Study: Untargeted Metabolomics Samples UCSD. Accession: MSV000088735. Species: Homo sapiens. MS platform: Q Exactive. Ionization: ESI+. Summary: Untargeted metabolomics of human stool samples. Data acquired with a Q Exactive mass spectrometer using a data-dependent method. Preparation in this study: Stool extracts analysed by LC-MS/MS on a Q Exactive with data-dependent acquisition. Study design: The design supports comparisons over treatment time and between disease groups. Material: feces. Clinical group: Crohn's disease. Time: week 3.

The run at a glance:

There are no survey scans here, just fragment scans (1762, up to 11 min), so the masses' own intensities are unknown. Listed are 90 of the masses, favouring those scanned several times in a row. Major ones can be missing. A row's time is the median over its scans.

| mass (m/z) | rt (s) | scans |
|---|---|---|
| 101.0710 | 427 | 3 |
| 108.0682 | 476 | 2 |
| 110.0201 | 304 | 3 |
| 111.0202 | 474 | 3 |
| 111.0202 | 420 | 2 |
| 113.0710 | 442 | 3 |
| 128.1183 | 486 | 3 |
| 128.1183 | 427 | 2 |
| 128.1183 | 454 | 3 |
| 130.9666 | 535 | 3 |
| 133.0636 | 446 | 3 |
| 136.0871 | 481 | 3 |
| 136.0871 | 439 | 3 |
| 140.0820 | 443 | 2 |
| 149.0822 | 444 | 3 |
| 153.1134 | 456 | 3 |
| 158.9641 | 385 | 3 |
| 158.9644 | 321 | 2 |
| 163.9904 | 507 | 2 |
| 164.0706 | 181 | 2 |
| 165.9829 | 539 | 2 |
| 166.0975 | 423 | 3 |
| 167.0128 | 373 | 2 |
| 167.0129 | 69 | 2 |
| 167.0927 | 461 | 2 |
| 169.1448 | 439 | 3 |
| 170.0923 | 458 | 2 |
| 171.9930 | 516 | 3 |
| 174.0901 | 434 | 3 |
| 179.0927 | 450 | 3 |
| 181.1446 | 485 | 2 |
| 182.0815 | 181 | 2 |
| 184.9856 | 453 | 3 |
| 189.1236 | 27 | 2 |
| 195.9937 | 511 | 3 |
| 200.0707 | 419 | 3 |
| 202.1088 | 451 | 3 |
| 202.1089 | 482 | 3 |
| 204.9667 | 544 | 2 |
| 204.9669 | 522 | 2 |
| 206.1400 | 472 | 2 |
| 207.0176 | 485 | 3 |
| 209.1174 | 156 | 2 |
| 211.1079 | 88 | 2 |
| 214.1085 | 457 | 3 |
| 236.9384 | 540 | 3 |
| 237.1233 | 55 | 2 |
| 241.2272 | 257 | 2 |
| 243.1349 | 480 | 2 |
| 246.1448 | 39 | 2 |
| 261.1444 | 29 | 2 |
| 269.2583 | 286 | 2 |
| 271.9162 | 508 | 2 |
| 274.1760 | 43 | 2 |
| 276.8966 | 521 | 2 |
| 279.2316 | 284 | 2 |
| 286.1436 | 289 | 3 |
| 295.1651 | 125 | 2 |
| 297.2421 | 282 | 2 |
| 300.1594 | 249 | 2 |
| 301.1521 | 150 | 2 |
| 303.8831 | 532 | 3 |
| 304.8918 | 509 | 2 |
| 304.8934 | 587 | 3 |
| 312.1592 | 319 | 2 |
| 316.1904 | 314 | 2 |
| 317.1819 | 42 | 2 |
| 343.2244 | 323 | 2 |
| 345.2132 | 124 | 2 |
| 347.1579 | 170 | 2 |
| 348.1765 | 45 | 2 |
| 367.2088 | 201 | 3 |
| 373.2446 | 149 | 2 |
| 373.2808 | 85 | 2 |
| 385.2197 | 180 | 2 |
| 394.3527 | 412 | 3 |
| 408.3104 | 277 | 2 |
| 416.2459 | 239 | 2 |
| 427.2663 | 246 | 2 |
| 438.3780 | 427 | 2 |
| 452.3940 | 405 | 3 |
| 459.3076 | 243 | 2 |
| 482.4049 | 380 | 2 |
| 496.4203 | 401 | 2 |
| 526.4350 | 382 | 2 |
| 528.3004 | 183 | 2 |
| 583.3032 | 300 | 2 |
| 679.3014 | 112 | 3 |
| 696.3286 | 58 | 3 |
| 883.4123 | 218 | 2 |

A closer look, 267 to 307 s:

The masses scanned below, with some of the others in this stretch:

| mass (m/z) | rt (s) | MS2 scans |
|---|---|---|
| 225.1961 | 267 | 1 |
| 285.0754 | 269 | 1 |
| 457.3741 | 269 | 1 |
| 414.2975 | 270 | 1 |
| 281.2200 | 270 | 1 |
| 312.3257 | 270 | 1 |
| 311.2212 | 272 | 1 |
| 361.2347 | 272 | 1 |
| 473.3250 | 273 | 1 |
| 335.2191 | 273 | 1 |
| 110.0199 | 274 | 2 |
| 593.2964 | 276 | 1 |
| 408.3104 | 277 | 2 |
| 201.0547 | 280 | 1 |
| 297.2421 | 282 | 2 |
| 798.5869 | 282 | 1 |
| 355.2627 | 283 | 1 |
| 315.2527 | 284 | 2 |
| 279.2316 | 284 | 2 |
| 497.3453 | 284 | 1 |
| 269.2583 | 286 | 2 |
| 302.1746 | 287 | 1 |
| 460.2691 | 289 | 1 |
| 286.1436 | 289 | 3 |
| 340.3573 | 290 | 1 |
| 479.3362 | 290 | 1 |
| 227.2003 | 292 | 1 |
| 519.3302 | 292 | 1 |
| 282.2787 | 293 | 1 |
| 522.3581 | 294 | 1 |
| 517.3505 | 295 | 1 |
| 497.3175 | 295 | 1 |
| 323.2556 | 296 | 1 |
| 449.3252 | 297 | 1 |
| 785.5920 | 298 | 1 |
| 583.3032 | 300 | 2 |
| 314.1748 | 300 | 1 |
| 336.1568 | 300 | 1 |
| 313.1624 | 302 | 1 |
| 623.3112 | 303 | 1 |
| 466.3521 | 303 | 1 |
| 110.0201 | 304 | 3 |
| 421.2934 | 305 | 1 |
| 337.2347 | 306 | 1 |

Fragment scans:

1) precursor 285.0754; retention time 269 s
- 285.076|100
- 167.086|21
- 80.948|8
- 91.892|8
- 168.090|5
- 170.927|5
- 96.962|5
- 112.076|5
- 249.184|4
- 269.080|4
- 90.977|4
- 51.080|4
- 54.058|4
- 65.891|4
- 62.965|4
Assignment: Ion formula probably C16H13O5+.

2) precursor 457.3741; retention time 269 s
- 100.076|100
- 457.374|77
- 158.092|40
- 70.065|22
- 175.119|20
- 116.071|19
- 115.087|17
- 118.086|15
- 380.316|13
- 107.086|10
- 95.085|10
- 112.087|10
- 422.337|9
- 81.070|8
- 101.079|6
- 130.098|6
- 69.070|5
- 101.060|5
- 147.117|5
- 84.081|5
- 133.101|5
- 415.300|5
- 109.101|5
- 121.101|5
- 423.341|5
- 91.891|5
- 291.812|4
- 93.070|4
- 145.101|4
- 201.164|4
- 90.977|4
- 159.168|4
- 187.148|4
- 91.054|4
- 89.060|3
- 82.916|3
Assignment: Ion C24H49N4O4+, likely [M+H]+ of C24H48N4O4; structure open. Estimated probability 0.86.
Assigned peaks: m/z 457.374 C24H49N4O4+ (precursor); m/z 422.337 C24H44N3O3+ (loss of H2O + NH3); m/z 380.316 C23H42NO3+ (loss of CH7N3O); m/z 201.164 C15H21+; m/z 175.119 C6H15N4O2+; m/z 158.092 C6H12N3O2+; m/z 147.117 C11H15+; m/z 145.101 C11H13+; m/z 133.101 C10H13+; m/z 130.098 C5H12N3O+; m/z 121.101 C9H13+; m/z 118.086 C5H12NO2+; m/z 116.071 C5H10NO2+; m/z 115.087 C5H11N2O+; m/z 112.087 C5H10N3+; m/z 109.101 C8H13+; m/z 107.086 C8H11+; m/z 101.060 C5H9O2+; m/z 100.076 C5H10NO+; m/z 95.085 C7H11+; m/z 93.070 C7H9+; m/z 84.081 C5H10N+; m/z 81.070 C6H9+; m/z 70.065 C4H8N+; m/z 69.070 C5H9+
Possible structures for C24H48N4O4 [M+H]+ (probability): CCCCCCCCCCCCCCCC(O)CC(=O)NC(CCCNC(=N)N)C(=O)O (in silico) 0.12; CCCCCCC(O)CCCCCCCCCCC(=O)NC(CCCNC(=N)N)C(=O)O (in silico) 0.09; other 0.79

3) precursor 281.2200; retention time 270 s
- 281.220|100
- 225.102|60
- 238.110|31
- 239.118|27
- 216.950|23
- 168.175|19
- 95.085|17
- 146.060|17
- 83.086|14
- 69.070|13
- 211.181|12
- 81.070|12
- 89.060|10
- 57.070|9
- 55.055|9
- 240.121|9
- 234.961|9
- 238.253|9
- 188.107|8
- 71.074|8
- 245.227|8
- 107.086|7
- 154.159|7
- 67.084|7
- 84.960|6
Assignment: Low-mass fragments fit 168.175 C11H22N+, 154.159 C10H20N+, 89.060 C4H9O2+, 83.086 C6H11+, 81.070 C6H9+, 69.070 C5H9+, 57.070 C4H9+, 55.055 C4H7+. Possible markers: 89.060 (polyethylene glycol unit).

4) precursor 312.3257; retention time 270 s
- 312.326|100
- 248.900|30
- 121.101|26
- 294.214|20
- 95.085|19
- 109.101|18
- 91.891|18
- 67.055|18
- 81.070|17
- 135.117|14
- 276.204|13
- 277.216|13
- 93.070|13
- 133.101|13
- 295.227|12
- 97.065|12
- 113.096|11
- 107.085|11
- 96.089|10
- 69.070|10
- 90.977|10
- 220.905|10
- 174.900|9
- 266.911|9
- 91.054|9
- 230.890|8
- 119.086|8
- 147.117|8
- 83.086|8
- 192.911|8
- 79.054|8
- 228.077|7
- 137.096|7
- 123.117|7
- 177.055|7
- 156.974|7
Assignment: Ion formula probably C20H42NO+. Possibly formed in the source.

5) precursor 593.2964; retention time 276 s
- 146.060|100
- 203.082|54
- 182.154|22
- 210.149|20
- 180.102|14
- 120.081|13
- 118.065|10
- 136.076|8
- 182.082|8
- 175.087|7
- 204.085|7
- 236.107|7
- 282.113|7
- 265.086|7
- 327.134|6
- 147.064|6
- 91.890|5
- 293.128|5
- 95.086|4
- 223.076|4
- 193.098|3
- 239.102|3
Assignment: Ion formula probably C32H41N4O7+. Estimated probability 0.87.
Assigned peaks: m/z 327.134 C18H19N2O4+; m/z 293.128 C18H17N2O2+; m/z 282.113 C17H16NO3+; m/z 265.086 C17H13O3+; m/z 236.107 C16H14NO+; m/z 210.149 C12H20NO2+; m/z 203.082 C11H11N2O2+; m/z 182.154 C11H20NO+; m/z 182.082 C9H12NO3+; m/z 180.102 C10H14NO2+; m/z 175.087 C10H11N2O+; m/z 146.060 C9H8NO+; m/z 136.076 C8H10NO+; m/z 120.081 C8H10N+; m/z 118.065 C8H8N+; m/z 95.086 C7H11+

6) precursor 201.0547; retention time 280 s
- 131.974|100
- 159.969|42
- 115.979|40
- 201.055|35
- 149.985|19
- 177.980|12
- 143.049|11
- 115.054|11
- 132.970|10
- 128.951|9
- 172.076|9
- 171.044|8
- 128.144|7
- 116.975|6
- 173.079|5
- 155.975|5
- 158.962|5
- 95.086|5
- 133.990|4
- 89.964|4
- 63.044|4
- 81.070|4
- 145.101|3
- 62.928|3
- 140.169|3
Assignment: Ion formula probably C12H9O3+. Possibly formed in the source. Some main peaks are unassigned, so the spectrum may be mixed.

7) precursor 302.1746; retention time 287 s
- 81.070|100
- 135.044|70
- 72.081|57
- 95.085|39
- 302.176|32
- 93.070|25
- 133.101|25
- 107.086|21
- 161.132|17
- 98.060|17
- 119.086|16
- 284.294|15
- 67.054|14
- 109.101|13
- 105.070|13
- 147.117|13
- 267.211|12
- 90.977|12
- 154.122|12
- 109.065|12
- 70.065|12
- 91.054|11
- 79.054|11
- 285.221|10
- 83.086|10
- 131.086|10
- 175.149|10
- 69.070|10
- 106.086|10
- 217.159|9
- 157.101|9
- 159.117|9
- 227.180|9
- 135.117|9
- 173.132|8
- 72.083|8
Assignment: Tentatively Piperamide-C7:1, O=C(CCCCC=Cc1ccc2c(c1)OCO2)N1CCCC1 (C18H23NO3, [M+H]+). Estimated probability 0.66.
Assigned peaks: m/z 302.176 C18H24NO3+ (precursor); m/z 227.180 C17H23+ (loss of CHNO3); m/z 217.159 C15H21O+ (loss of C3H3NO2); m/z 175.149 C13H19+; m/z 173.132 C13H17+; m/z 161.132 C12H17+; m/z 159.117 C12H15+; m/z 157.101 C12H13+; m/z 154.122 C9H16NO+; m/z 147.117 C11H15+; m/z 135.117 C10H15+; m/z 135.044 C8H7O2+; m/z 133.101 C10H13+; m/z 131.086 C10H11+; m/z 119.086 C9H11+; m/z 109.101 C8H13+; m/z 109.065 C7H9O+; m/z 107.086 C8H11+; m/z 106.086 C4H12NO2+; m/z 105.070 C8H9+; m/z 98.060 C5H8NO+; m/z 95.085 C7H11+; m/z 93.070 C7H9+; m/z 91.054 C7H7+; m/z 83.086 C6H11+; m/z 81.070 C6H9+; m/z 79.054 C6H7+; m/z 72.081 C4H10N+; m/z 70.065 C4H8N+; m/z 69.070 C5H9+; m/z 67.054 C5H7+
Possible structures for C18H23NO3 [M+H]+ (probability): Piperamide-C7:1, O=C(CCCCC=Cc1ccc2c(c1)OCO2)N1CCCC1 0.66; other 0.34

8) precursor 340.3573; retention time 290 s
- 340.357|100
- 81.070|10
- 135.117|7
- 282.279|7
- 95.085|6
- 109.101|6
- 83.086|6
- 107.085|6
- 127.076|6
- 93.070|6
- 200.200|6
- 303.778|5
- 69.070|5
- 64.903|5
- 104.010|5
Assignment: Ion formula probably C22H46NO+. Estimated probability 0.84.
Assigned peaks: m/z 340.357 C22H46NO+ (precursor); m/z 282.279 C18H36NO+ (loss of C4H10); m/z 200.200 C12H26NO+; m/z 135.117 C10H15+; m/z 109.101 C8H13+; m/z 107.085 C8H11+; m/z 95.085 C7H11+; m/z 93.070 C7H9+; m/z 83.086 C6H11+; m/z 81.070 C6H9+; m/z 69.070 C5H9+
Possible structures for C22H45NO [M+H]+ (probability): Docosanamide, CCCCCCCCCCCCCCCCCCCCCC(N)=O 0.10; other 0.90

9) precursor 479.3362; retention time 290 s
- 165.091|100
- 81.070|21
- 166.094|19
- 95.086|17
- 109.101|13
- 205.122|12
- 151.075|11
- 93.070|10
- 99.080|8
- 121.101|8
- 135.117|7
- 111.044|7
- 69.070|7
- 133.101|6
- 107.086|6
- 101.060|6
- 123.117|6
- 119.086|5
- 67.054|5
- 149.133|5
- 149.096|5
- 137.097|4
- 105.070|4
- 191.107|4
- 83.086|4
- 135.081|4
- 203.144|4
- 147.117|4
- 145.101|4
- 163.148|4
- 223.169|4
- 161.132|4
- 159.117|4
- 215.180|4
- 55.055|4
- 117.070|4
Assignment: Ion formula probably C28H47O6+. Estimated probability 0.81.
Assigned peaks: m/z 205.122 C13H17O2+; m/z 203.144 C14H19O+; m/z 191.107 C12H15O2+; m/z 165.091 C10H13O2+; m/z 151.075 C9H11O2+; m/z 149.133 C11H17+; m/z 149.096 C10H13O+; m/z 137.097 C9H13O+; m/z 135.117 C10H15+; m/z 135.081 C9H11O+; m/z 133.101 C10H13+; m/z 123.117 C9H15+; m/z 121.101 C9H13+; m/z 119.086 C9H11+; m/z 111.044 C6H7O2+; m/z 109.101 C8H13+; m/z 107.086 C8H11+; m/z 105.070 C8H9+; m/z 101.060 C5H9O2+; m/z 99.080 C6H11O+; m/z 95.086 C7H11+; m/z 93.070 C7H9+; m/z 83.086 C6H11+; m/z 81.070 C6H9+; m/z 69.070 C5H9+; m/z 67.054 C5H7+

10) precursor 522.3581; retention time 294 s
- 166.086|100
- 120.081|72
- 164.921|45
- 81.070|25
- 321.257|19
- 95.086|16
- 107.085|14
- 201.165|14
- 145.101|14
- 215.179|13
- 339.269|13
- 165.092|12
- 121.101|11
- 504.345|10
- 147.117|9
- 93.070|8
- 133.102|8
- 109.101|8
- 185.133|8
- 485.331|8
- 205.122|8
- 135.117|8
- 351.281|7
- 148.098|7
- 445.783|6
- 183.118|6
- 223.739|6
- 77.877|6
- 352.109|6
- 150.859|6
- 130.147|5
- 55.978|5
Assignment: The ion is C33H48NO4+. Estimated probability 0.98.
Assigned peaks: m/z 339.269 C24H35O+; m/z 321.257 C24H33+; m/z 215.179 C16H23+; m/z 205.122 C13H17O2+; m/z 201.165 C15H21+; m/z 185.133 C14H17+; m/z 183.118 C14H15+; m/z 166.086 C9H12NO2+; m/z 165.092 C10H13O2+; m/z 147.117 C11H15+; m/z 145.101 C11H13+; m/z 135.117 C10H15+; m/z 133.102 C10H13+; m/z 121.101 C9H13+; m/z 120.081 C8H10N+; m/z 109.101 C8H13+; m/z 107.085 C8H11+; m/z 95.086 C7H11+; m/z 93.070 C7H9+; m/z 81.070 C6H9+

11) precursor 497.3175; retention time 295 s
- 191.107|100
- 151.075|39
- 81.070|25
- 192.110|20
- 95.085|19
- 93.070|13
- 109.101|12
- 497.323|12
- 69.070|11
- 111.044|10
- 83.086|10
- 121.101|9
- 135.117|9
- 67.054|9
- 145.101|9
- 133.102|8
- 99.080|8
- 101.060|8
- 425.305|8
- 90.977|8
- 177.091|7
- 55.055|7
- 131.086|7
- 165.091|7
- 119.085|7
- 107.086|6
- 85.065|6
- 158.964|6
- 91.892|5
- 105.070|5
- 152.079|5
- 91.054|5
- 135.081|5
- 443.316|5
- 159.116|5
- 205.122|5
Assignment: Low-mass fragments fit 165.091 C10H13O2+, 145.101 C11H13+, 135.117 C10H15+, 133.102 C10H13+, 131.086 C10H11+, 121.101 C9H13+, 119.085 C9H11+, 111.044 C6H7O2+, 109.101 C8H13+, 107.086 C8H11+, 105.070 C8H9+, 101.060 C5H9O2+, 99.080 C6H11O+, 95.085 C7H11+, 93.070 C7H9+, 91.054 C7H7+, 85.065 C5H9O+, 83.086 C6H11+, 81.070 C6H9+, 69.070 C5H9+, 67.054 C5H7+, 55.055 C4H7+. Formula candidates: C31H46O3P+, score 0.13.

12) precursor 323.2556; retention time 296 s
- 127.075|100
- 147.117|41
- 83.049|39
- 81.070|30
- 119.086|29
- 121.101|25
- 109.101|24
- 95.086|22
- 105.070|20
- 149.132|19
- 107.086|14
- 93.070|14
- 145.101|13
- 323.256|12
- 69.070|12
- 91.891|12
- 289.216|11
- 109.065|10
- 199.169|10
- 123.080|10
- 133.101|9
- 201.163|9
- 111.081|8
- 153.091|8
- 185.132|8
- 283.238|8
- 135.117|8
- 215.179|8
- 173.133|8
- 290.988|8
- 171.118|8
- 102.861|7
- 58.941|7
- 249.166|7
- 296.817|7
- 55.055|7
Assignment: Low-mass fragments fit 123.080 C8H11O+, 121.101 C9H13+, 119.086 C9H11+, 111.081 C7H11O+, 109.101 C8H13+, 109.065 C7H9O+, 107.086 C8H11+, 105.070 C8H9+, 95.086 C7H11+, 93.070 C7H9+, 83.049 C5H7O+, 81.070 C6H9+, 69.070 C5H9+, 55.055 C4H7+. Formula candidates: C18H36NaO3+, score 0.12.

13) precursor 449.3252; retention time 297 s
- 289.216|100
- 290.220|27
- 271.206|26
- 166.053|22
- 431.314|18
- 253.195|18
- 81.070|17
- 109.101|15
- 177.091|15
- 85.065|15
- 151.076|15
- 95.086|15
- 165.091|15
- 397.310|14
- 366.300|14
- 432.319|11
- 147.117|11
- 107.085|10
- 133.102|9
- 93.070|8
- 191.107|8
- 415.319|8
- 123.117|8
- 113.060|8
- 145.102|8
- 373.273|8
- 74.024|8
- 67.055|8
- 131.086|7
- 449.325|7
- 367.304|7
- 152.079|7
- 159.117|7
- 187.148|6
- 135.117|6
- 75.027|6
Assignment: The ion is C27H45O5+. Estimated probability 1.00.
Assigned peaks: m/z 449.325 C27H45O5+ (precursor); m/z 431.314 C27H43O4+ (loss of H2O); m/z 373.273 C24H37O3+ (loss of C3H8O2); m/z 289.216 C19H29O2+; m/z 271.206 C19H27O+; m/z 191.107 C12H15O2+; m/z 187.148 C14H19+; m/z 177.091 C11H13O2+; m/z 165.091 C10H13O2+; m/z 159.117 C12H15+; m/z 151.076 C9H11O2+; m/z 147.117 C11H15+; m/z 145.102 C11H13+; m/z 135.117 C10H15+; m/z 133.102 C10H13+; m/z 131.086 C10H11+; m/z 123.117 C9H15+; m/z 113.060 C6H9O2+; m/z 109.101 C8H13+; m/z 107.085 C8H11+; m/z 95.086 C7H11+; m/z 93.070 C7H9+; m/z 85.065 C5H9O+; m/z 81.070 C6H9+; m/z 67.055 C5H7+

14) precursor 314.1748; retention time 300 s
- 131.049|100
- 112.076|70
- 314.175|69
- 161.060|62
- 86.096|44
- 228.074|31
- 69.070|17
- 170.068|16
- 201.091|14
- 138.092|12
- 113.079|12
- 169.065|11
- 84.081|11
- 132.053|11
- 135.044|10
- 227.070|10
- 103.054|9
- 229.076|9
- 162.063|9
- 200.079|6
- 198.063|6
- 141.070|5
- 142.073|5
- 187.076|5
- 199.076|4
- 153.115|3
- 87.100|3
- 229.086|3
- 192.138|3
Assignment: The ion is C19H24NO3+. Estimated probability 1.00. Class: Benzodioxoles.
Assigned peaks: m/z 314.175 C19H24NO3+ (precursor); m/z 227.070 C14H11O3+ (loss of C5H13N); m/z 201.091 C13H13O2+; m/z 199.076 C13H11O2+; m/z 187.076 C12H11O2+; m/z 169.065 C12H9O+; m/z 161.060 C10H9O2+; m/z 141.070 C11H9+; m/z 138.092 C8H12NO+; m/z 135.044 C8H7O2+; m/z 131.049 C9H7O+; m/z 112.076 C6H10NO+; m/z 103.054 C8H7+; m/z 86.096 C5H12N+; m/z 84.081 C5H10N+; m/z 69.070 C5H9+

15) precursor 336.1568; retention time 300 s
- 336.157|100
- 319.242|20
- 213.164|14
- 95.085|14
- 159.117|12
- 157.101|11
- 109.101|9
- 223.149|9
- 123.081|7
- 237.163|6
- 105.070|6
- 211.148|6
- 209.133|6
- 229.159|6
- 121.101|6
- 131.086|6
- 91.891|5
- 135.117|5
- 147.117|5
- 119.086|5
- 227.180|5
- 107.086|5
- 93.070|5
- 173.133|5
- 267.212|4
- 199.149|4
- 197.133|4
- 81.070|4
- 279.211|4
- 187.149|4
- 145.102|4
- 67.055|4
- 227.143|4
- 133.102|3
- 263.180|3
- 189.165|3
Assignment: Ion formula probably C19H23NNaO3+. Another ion of the same compound would help confirm this. Estimated probability 0.75.
Assigned peaks: m/z 336.157 C19H23NNaO3+ (precursor); m/z 237.163 C18H21+ (loss of CH2NNaO3); m/z 229.159 C16H21O+; m/z 227.180 C17H23+; m/z 227.143 C16H19O+; m/z 223.149 C17H19+; m/z 213.164 C16H21+; m/z 211.148 C16H19+; m/z 209.133 C16H17+; m/z 199.149 C15H19+; m/z 197.133 C15H17+; m/z 187.149 C14H19+; m/z 173.133 C13H17+; m/z 159.117 C12H15+; m/z 157.101 C12H13+; m/z 147.117 C11H15+; m/z 145.102 C11H13+; m/z 135.117 C10H15+; m/z 133.102 C10H13+; m/z 131.086 C10H11+; m/z 123.081 C8H11O+; m/z 121.101 C9H13+; m/z 119.086 C9H11+; m/z 109.101 C8H13+; m/z 107.086 C8H11+; m/z 105.070 C8H9+; m/z 95.085 C7H11+; m/z 93.070 C7H9+; m/z 81.070 C6H9+; m/z 67.055 C5H7+

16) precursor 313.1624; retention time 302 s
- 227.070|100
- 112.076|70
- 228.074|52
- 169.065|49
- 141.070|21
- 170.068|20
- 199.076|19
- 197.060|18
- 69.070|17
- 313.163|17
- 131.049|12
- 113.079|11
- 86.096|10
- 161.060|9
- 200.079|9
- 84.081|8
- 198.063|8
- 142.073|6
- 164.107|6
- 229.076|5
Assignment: Low-mass fragments fit 164.107 C10H14NO+, 141.070 C11H9+, 112.076 C6H10NO+, 86.096 C5H12N+, 84.081 C5H10N+, 69.070 C5H9+.

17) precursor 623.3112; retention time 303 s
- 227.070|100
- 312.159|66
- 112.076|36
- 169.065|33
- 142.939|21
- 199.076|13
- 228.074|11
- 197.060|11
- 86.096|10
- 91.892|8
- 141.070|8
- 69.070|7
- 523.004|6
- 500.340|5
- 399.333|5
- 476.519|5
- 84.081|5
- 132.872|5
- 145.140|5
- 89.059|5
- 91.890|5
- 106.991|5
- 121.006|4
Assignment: The ion is C38H43N2O6+. Estimated probability 0.99. Class: Benzodioxoles.
Assigned peaks: m/z 312.159 C19H22NO3+; m/z 227.070 C14H11O3+; m/z 199.076 C13H11O2+; m/z 197.060 C13H9O2+; m/z 169.065 C12H9O+; m/z 141.070 C11H9+; m/z 112.076 C6H10NO+; m/z 86.096 C5H12N+; m/z 84.081 C5H10N+; m/z 69.070 C5H9+

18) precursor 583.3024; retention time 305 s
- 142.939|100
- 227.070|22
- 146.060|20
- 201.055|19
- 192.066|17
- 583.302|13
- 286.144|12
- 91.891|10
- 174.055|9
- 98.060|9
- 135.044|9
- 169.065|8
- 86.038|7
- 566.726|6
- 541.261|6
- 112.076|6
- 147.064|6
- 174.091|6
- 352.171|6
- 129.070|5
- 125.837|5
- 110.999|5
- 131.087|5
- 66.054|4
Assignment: Low-mass fragments fit 129.070 C10H9+, 112.076 C6H10NO+, 98.060 C5H8NO+.

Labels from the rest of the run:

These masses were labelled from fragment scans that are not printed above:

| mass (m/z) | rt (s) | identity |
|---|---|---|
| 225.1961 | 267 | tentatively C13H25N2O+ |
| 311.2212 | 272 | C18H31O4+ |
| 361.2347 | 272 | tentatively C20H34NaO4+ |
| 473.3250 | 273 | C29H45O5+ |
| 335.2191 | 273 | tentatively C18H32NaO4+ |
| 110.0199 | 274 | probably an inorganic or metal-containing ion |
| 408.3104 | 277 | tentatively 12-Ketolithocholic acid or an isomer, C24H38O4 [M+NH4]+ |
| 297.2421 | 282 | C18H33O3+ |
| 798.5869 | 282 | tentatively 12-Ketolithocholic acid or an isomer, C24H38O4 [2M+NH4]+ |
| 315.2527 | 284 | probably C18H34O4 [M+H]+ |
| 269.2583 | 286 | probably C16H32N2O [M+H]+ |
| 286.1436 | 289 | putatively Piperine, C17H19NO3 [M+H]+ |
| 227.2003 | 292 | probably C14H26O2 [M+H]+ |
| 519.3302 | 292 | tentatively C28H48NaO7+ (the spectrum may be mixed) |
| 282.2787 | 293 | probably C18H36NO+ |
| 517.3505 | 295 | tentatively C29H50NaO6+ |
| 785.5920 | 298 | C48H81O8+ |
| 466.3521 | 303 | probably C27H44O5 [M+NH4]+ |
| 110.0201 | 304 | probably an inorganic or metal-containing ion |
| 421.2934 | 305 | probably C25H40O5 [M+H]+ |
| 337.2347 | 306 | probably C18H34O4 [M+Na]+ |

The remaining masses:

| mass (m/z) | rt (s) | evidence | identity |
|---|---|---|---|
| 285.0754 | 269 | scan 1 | tentatively C16H13O5+ |
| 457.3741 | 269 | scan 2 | probably C24H48N4O4 [M+H]+ |
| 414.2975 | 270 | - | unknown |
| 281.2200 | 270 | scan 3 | unknown |
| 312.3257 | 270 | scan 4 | tentatively C20H42NO+ |
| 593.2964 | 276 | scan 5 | tentatively C32H41N4O7+ |
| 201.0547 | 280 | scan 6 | tentatively C12H9O3+ (the spectrum may be mixed) |
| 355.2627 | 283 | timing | probably [M+H-2H2O]+ of the molecule that gives 798.5869 (tentatively 12-Ketolithocholic acid or an isomer) |
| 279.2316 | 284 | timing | probably [M+H-2H2O]+ of the molecule that gives 315.2527 (C18H34O4) |
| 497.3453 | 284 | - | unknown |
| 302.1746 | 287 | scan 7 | tentatively Piperamide-C7:1, C18H23NO3 [M+H]+ |
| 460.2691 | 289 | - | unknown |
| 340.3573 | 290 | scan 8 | tentatively C22H46NO+ |
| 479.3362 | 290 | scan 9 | tentatively C28H47O6+ |
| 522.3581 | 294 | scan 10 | C33H48NO4+ |
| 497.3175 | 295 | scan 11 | unknown |
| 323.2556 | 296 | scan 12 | unknown |
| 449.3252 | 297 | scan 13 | C27H45O5+ |
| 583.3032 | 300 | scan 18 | unknown |
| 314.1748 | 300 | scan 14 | C19H24NO3+ |
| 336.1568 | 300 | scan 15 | tentatively C19H23NNaO3+ |
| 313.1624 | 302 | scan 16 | unknown |
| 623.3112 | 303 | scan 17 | C38H43N2O6+ |

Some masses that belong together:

- At 282 s, 2 masses probably come from one molecule, tentatively 12-Ketolithocholic acid or an isomer (C24H38O4): 798.5869 [2M+NH4]+ and 355.2627 [M+H-2H2O]+.
- At 284 s, 2 masses probably come from one molecule, C18H34O4: 315.2527 [M+H]+ and 279.2316 [M+H-2H2O]+.